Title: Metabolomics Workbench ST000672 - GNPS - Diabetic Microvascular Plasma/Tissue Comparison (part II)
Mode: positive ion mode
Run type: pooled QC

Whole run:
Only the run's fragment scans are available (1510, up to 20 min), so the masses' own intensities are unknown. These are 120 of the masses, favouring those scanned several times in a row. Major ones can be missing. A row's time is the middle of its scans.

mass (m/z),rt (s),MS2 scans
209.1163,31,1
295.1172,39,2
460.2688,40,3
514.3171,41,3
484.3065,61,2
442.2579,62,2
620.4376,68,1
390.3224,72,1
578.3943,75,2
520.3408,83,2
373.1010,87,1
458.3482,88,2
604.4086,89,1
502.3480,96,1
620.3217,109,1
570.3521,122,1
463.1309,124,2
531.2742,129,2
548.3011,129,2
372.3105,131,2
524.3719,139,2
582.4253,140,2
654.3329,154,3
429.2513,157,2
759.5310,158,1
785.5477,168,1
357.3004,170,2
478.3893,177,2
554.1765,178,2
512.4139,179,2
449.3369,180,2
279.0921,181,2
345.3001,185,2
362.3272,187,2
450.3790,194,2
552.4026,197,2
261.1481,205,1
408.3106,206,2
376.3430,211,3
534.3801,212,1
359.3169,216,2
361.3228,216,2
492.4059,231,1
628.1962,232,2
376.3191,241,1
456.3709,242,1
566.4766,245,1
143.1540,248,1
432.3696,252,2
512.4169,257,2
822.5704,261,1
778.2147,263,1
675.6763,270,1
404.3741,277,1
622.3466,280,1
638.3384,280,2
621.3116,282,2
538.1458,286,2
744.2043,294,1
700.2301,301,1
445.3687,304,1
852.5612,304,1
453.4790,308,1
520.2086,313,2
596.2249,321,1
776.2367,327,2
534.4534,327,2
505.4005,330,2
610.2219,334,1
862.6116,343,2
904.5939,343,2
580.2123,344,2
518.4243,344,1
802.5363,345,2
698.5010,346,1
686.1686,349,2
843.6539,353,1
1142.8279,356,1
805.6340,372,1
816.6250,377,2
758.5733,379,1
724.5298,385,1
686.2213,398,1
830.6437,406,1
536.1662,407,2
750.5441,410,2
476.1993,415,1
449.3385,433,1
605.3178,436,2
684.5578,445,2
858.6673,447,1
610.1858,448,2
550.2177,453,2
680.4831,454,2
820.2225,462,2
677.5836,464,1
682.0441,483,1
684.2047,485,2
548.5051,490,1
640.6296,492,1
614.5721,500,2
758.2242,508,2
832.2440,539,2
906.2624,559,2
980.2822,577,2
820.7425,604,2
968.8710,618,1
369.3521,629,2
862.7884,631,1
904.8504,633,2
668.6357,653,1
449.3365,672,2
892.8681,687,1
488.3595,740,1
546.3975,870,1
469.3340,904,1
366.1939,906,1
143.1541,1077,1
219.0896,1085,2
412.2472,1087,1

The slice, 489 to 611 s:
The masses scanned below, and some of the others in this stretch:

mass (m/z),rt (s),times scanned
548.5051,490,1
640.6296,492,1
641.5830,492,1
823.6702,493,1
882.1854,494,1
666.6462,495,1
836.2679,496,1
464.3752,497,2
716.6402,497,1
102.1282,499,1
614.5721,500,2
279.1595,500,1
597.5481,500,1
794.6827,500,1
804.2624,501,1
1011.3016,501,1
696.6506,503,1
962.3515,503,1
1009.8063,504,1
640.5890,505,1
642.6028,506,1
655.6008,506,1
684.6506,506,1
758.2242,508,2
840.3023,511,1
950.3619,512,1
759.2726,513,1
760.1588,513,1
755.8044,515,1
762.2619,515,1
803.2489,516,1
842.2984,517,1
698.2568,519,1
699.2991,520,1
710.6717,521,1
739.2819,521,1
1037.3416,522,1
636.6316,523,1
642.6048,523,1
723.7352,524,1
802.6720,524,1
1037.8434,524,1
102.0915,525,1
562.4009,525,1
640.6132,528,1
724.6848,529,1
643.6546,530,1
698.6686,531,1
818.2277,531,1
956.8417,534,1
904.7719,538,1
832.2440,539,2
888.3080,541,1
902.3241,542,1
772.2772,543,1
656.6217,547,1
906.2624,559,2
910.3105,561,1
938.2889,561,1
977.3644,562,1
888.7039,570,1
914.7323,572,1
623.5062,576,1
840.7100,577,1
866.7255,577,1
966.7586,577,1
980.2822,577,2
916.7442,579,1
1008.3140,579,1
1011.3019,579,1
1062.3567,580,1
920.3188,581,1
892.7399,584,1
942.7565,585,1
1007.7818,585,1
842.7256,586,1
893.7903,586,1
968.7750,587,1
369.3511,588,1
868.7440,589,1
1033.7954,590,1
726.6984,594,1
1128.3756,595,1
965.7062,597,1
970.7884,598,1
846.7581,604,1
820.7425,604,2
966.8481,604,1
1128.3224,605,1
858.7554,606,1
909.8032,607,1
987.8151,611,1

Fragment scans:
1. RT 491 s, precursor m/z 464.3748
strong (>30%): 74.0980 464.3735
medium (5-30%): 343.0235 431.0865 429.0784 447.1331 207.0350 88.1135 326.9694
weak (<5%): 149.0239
Ion formula probably C28H50NO4+. This scan alone may not settle the call.

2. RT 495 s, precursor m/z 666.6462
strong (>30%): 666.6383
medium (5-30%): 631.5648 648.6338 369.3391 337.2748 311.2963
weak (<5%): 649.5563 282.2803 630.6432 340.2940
Ion formula probably C42H84NO4+. This scan alone may not settle the call. Estimated probability 0.85.
Peak assignments: 666.6383 C42H84NO4+ (precursor) | 648.6338 C42H82NO3+ (loss of H2O) | 369.3391 C23H45O3+ | 337.2748 C21H37O3+ | 311.2963 C20H39O2+ | 282.2803 C18H36NO+

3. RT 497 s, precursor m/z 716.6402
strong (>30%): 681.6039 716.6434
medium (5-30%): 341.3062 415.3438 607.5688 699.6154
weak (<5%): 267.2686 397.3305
Ion C42H86NO7+, likely [M+NH4]+ of C42H82O7; structure open. Estimated probability 0.99. Likely class: Glycerolipids.
Possible structures for C42H82O7 [M+NH4]+ (probability): CCCCCCCCCCCCCCCCCC(=O)OCC(O)COCC(O)COC(=O)CCCCCCCCCCCCCCCCC: 0.12 | CCCCCCCCCCCCCCCCCC(=O)OCC(COCC(O)CO)OC(=O)CCCCCCCCCCCCCCCCC: 0.07 | CCCCCCCCCCCCCCCCCC(=O)OC(CO)COCC(CO)OC(=O)CCCCCCCCCCCCCCCCC: 0.06 | CCCCCCCCCCCCCCCCCC(=O)OCC(O)COCC(CO)OC(=O)CCCCCCCCCCCCCCCCC: 0.04 | CCCCCCCCCCCCCCCCCC(=O)OCC(COC(=O)CCCCCCCCCCCCCCCCC)OCC(O)CO (in silico): 0.03 | not listed: 0.68
Peak assignments: 716.6434 C42H86NO7+ (precursor) | 699.6154 C42H83O7+ (loss of NH3) | 681.6039 C42H81O6+ (loss of H2O + NH3) | 607.5688 C39H75O4+ | 415.3438 C24H47O5+ | 341.3062 C21H41O3+

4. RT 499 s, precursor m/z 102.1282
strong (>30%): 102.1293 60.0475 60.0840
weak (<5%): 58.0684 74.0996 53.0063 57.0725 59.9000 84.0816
Ion formula probably C6H16N+.

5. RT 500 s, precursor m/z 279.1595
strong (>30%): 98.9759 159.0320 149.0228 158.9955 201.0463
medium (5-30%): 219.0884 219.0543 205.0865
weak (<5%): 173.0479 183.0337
Likely calcium adduct ion: CaC10H27N2O4+. Estimated probability 0.73.

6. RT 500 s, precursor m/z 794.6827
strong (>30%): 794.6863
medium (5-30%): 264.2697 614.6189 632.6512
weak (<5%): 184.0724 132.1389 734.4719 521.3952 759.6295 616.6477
Mass differences fit C6H12O6 to 614.6189. Small ions: 132.1389 C7H18NO+.

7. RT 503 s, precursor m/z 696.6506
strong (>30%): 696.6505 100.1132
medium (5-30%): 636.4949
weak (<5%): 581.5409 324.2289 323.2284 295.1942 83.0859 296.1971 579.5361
Ion formula probably C43H86NO5+. Estimated probability 0.64.
Possible structures for C43H85NO5 [M+H]+ (probability): CC(C)CCC(COC(=O)CCCCCCCC(CCCCCCCC(=O)OCC(CCC(C)C)C(C)C)OCCCCN(C)C)C(C)C: 0.12 | CCCCCCCCCCCCCCCCCC(=O)OCC(COCCN(CC)CC)OC(=O)CCCCCCCCCCCCCCC (in silico): 0.04 | not listed: 0.84
Peak assignments: 696.6505 C43H86NO5+ (precursor) | 100.1132 C6H14N+ | 83.0859 C6H11+

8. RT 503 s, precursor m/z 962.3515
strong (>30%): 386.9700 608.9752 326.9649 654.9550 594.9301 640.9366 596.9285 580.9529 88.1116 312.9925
Small ions: 88.1116 C5H14N+.

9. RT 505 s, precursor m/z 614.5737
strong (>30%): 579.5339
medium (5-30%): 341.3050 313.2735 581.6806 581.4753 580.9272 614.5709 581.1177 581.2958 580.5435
[M+NH4]+ of DG 16:0_18:0, C37H72O5 (rule-based lipid annotation).
Peak assignments: 614.5709 C37H76NO5+ (precursor) | 579.5339 C37H71O4+ (loss of H2O + NH3) | 341.3050 C21H41O3+ | 313.2735 C19H37O3+

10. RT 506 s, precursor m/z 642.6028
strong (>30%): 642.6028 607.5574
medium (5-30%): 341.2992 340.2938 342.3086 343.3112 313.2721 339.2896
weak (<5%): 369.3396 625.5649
The ion is C39H80NO5+.

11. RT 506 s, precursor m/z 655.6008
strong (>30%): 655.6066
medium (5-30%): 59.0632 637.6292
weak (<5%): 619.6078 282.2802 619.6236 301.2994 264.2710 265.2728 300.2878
The ion is C42H80NaO3+. Another ion of the same compound would help confirm this.

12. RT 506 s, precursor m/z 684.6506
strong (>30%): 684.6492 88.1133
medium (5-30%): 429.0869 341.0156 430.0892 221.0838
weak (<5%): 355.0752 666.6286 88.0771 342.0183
Tentatively the lipid Cer 42:0;O4 (C42H85NO5, [M+H]+). This scan alone may not settle the call. Estimated probability 0.53.
Peak assignments: 684.6492 C42H86NO5+ (precursor) | 88.1133 C5H14N+ | 88.0771 C4H10NO+

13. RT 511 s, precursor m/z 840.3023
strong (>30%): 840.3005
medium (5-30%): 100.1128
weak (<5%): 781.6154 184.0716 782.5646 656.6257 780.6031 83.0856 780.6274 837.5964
Small ions: 100.1128 C6H14N+, 83.0856 C6H11+.

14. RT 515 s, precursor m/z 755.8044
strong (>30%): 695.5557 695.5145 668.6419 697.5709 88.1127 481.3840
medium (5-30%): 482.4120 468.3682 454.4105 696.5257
Small ions: 88.1127 C5H14N+.

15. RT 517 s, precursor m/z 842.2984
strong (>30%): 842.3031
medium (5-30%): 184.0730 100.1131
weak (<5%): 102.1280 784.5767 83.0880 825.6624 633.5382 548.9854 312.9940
Small ions: 102.1280 C6H16N+, 100.1131 C6H14N+.

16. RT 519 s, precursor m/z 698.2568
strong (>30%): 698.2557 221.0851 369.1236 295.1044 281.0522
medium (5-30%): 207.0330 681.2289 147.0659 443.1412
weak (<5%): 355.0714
Reads as siloxane background ion. Estimated probability 0.95.

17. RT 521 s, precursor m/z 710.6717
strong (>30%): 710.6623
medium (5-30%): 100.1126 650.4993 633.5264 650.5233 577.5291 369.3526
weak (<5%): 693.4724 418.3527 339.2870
Small ions: 100.1126 C6H14N+.

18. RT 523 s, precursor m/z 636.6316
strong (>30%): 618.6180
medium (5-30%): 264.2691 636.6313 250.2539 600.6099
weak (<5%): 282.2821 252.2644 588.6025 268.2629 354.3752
Ion C41H82NO3+, likely [M+H]+ of C41H81NO3; structure open. Estimated probability 0.99. Likely class: Sphingolipids.
Peak assignments: 636.6313 C41H82NO3+ (precursor) | 618.6180 C41H80NO2+ (loss of H2O) | 600.6099 C41H78NO+ (loss of 2 H2O) | 264.2691 C18H34N+ | 250.2539 C17H32N+

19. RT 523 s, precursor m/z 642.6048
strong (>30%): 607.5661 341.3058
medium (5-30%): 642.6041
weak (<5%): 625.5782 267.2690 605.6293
[M+NH4]+ of DG 18:0_18:0, C39H76O5 (rule-based lipid annotation).
Peak assignments: 642.6041 C39H80NO5+ (precursor) | 625.5782 C39H77O5+ (loss of NH3) | 607.5661 C39H75O4+ (loss of H2O + NH3) | 341.3058 C21H41O3+

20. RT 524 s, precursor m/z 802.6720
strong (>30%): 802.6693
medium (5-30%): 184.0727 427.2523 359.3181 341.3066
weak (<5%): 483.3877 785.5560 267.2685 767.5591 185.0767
ether phosphatidylcholine; PC O-38:1; C46H92NO7P; [M+H]+.
Peak assignments: 802.6693 C46H93NO7P+ (precursor) | 359.3181 C21H43O4+ | 341.3066 C21H41O3+ | 267.2685 C18H35O+

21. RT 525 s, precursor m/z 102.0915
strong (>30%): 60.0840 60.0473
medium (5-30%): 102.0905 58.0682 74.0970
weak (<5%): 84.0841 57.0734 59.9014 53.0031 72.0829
Ion formula probably C5H12NO+.

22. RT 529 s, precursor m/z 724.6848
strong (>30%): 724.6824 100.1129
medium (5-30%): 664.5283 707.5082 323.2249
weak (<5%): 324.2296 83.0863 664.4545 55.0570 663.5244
Small ions: 100.1129 C6H14N+, 83.0863 C6H11+.

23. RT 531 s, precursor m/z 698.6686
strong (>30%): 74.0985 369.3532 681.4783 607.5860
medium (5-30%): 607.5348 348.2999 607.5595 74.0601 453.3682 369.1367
Ion formula probably C43H88NO5+. This scan alone may not settle the call.

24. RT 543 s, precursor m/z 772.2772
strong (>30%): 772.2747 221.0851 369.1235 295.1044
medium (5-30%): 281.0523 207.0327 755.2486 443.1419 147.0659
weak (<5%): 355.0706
Reads as siloxane background ion. Estimated probability 0.95.

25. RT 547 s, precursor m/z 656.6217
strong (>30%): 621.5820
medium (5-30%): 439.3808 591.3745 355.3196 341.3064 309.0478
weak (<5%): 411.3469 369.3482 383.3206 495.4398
Tentative formulas, best first: C40H82NO5+ 0.16.

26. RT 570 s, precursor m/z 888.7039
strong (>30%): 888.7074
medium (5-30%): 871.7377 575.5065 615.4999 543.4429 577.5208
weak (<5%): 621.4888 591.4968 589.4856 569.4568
The ion is C57H94NO6+. Estimated probability 0.98. Likely class: Glycerolipids.
Peak assignments: 888.7074 C57H94NO6+ (precursor) | 621.4888 C41H65O4+ | 615.4999 C39H67O5+ | 589.4856 C37H65O5+ | 577.5208 C37H69O4+ | 575.5065 C37H67O4+ | 569.4568 C37H61O4+ | 543.4429 C35H59O4+

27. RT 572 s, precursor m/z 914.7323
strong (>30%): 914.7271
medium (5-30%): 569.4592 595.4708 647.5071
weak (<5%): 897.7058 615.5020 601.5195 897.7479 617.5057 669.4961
Ion C59H96NO6+, likely [M+NH4]+ of C59H92O6; structure open. Estimated probability 0.95. Likely class: Glycerolipids.
Peak assignments: 914.7271 C59H96NO6+ (precursor) | 897.7058 C59H93O6+ (loss of NH3) | 647.5071 C43H67O4+ | 617.5057 C38H67NO5+• | 615.5020 C39H67O5+ | 601.5195 C39H69O4+ | 569.4592 C37H61O4+

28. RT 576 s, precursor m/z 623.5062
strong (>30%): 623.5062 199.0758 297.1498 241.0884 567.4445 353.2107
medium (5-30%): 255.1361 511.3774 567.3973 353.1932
The ion is C41H67O4+. Estimated probability 0.93.
Peak assignments: 623.5062 C41H67O4+ (precursor) | 567.4445 C37H59O4+ (loss of C4H8) | 511.3774 C33H51O4+ | 353.2107 C23H29O3+ | 297.1498 C19H21O3+ | 241.0884 C15H13O3+ | 199.0758 C13H11O2+

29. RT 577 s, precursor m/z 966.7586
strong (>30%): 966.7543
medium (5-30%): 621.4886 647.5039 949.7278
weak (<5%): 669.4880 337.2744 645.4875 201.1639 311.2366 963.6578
Lipid: TG 60:13 (C63H96O6, [M+NH4]+). Sum composition; the individual chains are not resolved.
Peak assignments: 966.7543 C63H100NO6+ (precursor) | 949.7278 C63H97O6+ (loss of NH3) | 669.4880 C45H65O4+ | 647.5039 C43H67O4+ | 645.4875 C43H65O4+ | 621.4886 C41H65O4+ | 337.2744 C21H37O3+ | 311.2366 C22H31O+ | 201.1639 C15H21+

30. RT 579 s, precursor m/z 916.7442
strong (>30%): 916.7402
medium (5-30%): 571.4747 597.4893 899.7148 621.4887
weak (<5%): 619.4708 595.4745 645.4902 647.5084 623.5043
Level 3: TG 56:10 | C59H94O6 | [M+NH4]+. Only the total of carbons and double bonds is known.
Peak assignments: 916.7402 C59H98NO6+ (precursor) | 899.7148 C59H95O6+ (loss of NH3) | 647.5084 C43H67O4+ | 645.4902 C43H65O4+ | 623.5043 C41H67O4+ | 621.4887 C41H65O4+ | 619.4708 C41H63O4+ | 597.4893 C39H65O4+ | 595.4745 C39H63O4+ | 571.4747 C37H63O4+

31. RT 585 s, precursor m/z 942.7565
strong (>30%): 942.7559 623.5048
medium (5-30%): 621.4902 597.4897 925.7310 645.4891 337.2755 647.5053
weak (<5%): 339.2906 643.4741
[M+NH4]+ of TG 58:11, C61H96O6 (rule-based lipid annotation). Sum composition; the individual chains are not resolved.
Peak assignments: 942.7559 C61H100NO6+ (precursor) | 925.7310 C61H97O6+ (loss of NH3) | 647.5053 C43H67O4+ | 645.4891 C43H65O4+ | 643.4741 C43H63O4+ | 623.5048 C41H67O4+ | 621.4902 C41H65O4+ | 597.4897 C39H65O4+ | 339.2906 C21H39O3+ | 337.2755 C21H37O3+

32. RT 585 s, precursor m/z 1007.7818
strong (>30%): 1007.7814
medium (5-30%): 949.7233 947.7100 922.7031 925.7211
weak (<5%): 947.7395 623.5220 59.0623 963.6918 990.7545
Ion formula probably C65H103N2O6+. Another ion of the same compound would help confirm this. Estimated probability 0.50.
Peak assignments: 1007.7814 C65H103N2O6+ (precursor) | 990.7545 C65H100NO6+ (loss of NH3) | 949.7233 C62H95NO6+• | 947.7395 C63H97NO5+• | 947.7100 C62H93NO6+• | 925.7211 C63H93N2O3+

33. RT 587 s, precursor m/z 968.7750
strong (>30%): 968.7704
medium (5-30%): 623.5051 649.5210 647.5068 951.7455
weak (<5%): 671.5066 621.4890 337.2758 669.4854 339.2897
[M+NH4]+ of TG 60:12, C63H98O6 (rule-based lipid annotation).
Peak assignments: 968.7704 C63H102NO6+ (precursor) | 951.7455 C63H99O6+ (loss of NH3) | 671.5066 C45H67O4+ | 649.5210 C43H69O4+ | 647.5068 C43H67O4+ | 623.5051 C41H67O4+ | 621.4890 C41H65O4+ | 339.2897 C21H39O3+ | 337.2758 C21H37O3+

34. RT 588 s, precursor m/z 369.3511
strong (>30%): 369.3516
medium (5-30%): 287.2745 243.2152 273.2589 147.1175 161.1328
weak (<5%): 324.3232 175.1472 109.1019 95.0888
The ion is C27H45+.

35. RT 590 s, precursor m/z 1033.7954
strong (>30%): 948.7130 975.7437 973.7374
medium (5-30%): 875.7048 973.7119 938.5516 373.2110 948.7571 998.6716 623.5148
Ion formula probably C67H105N2O6+. Another ion of the same compound would help confirm this. Estimated probability 0.79.
Peak assignments: 975.7437 C65H99O6+ (loss of C2H6N2) | 948.7130 C62H94NO6+ (loss of C5H11N)

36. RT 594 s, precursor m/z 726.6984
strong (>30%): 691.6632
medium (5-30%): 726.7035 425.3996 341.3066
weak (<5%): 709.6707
Ion formula probably C45H92NO5+.
Peak assignments: 726.7035 C45H92NO5+ (precursor) | 691.6632 C45H87O4+ (loss of H2O + NH3) | 425.3996 C27H53O3+ | 341.3066 C21H41O3+

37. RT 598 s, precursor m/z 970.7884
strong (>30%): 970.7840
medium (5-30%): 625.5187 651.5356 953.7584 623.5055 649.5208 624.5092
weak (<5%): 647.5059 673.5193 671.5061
[M+NH4]+ of TG 60:11, C63H100O6 (rule-based lipid annotation).
Peak assignments: 970.7840 C63H104NO6+ (precursor) | 953.7584 C63H101O6+ (loss of NH3) | 673.5193 C45H69O4+ | 671.5061 C45H67O4+ | 651.5356 C43H71O4+ | 649.5208 C43H69O4+ | 647.5059 C43H67O4+ | 625.5187 C41H69O4+ | 623.5055 C41H67O4+

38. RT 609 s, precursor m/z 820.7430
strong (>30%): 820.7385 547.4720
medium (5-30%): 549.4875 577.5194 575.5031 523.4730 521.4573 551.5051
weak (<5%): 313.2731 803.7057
[M+NH4]+ of TG 48:2, C51H94O6 (rule-based lipid annotation).
Peak assignments: 820.7385 C51H98NO6+ (precursor) | 577.5194 C37H69O4+ | 575.5031 C37H67O4+ | 551.5051 C35H67O4+ | 549.4875 C35H65O4+ | 547.4720 C35H63O4+ | 523.4730 C33H63O4+ | 521.4573 C33H61O4+ | 313.2731 C19H37O3+

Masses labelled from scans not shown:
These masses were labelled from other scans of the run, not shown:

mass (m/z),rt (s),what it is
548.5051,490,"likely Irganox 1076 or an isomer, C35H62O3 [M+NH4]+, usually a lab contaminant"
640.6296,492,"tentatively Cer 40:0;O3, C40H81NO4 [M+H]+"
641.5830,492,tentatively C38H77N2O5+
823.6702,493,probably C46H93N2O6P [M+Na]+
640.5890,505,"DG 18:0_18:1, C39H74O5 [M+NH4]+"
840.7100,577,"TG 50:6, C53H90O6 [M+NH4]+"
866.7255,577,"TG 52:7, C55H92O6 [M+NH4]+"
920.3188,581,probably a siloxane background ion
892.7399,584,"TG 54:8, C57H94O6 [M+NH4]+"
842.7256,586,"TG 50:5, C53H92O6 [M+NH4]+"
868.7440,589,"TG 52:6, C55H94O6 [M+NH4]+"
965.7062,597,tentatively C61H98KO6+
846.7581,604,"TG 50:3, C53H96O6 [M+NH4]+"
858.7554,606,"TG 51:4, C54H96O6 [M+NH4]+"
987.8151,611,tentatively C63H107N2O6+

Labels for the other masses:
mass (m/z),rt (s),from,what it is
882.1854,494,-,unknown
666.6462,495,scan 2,tentatively C42H84NO4+
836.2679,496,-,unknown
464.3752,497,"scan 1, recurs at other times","tentatively C28H50NO4+ (perhaps background, or a peak's tail)"
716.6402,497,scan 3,probably C42H82O7 [M+NH4]+
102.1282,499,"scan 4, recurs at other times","tentatively C6H16N+ (perhaps background, or a peak's tail)"
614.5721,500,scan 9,"DG 16:0_18:0, C37H72O5 [M+NH4]+"
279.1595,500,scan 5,probably a calcium adduct ion
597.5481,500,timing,probably [M+H]+ of the molecule that gives 614.5721 (DG 16:0_18:0)
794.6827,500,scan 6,unknown
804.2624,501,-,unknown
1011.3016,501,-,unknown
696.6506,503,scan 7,tentatively C43H86NO5+
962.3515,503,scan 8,unknown
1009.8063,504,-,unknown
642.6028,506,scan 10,probably C39H80NO5+
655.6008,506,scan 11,probably C42H80NaO3+
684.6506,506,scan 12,"tentatively Cer 42:0;O4, C42H85NO5 [M+H]+"
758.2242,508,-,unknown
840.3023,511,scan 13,unknown
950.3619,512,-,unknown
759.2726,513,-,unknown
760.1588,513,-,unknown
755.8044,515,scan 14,unknown
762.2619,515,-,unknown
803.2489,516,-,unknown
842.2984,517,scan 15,unknown
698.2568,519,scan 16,probably a siloxane background ion
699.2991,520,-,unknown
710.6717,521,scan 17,unknown
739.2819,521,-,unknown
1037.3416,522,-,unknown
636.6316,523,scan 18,probably C41H81NO3 [M+H]+
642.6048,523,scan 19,"DG 18:0_18:0, C39H76O5 [M+NH4]+"
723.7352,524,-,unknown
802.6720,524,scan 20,"PC O-38:1, C46H92NO7P [M+H]+"
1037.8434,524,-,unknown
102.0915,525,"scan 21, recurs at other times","tentatively C5H12NO+ (perhaps background, or a peak's tail)"
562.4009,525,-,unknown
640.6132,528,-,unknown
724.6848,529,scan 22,unknown
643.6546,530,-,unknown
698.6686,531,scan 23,tentatively C43H88NO5+
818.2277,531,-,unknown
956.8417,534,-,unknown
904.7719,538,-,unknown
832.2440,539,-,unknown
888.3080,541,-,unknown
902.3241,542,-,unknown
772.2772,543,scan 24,probably a siloxane background ion
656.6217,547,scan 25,unknown
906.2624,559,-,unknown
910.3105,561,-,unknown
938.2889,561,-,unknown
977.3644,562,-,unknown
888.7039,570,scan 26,C57H94NO6+
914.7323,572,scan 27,probably C59H92O6 [M+NH4]+
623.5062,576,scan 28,C41H67O4+
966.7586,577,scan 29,"TG 60:13, C63H96O6 [M+NH4]+"
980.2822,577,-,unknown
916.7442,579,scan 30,"TG 56:10, C59H94O6 [M+NH4]+"
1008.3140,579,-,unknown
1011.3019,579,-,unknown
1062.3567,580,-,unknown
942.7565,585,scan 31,"TG 58:11, C61H96O6 [M+NH4]+"
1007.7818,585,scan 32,tentatively C65H103N2O6+
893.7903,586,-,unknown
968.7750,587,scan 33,"TG 60:12, C63H98O6 [M+NH4]+"
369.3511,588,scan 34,probably C27H45+
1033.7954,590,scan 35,tentatively C67H105N2O6+
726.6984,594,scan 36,tentatively C45H92NO5+
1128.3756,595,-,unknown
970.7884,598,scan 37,"TG 60:11, C63H100O6 [M+NH4]+"
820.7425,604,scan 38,"TG 48:2, C51H94O6 [M+NH4]+"
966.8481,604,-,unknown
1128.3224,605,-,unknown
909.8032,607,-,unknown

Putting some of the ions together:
- At 500 s, 2 masses probably come from one molecule, DG 16:0_18:0 (C37H72O5): 614.5721 [M+NH4]+ and 597.5481 [M+H]+.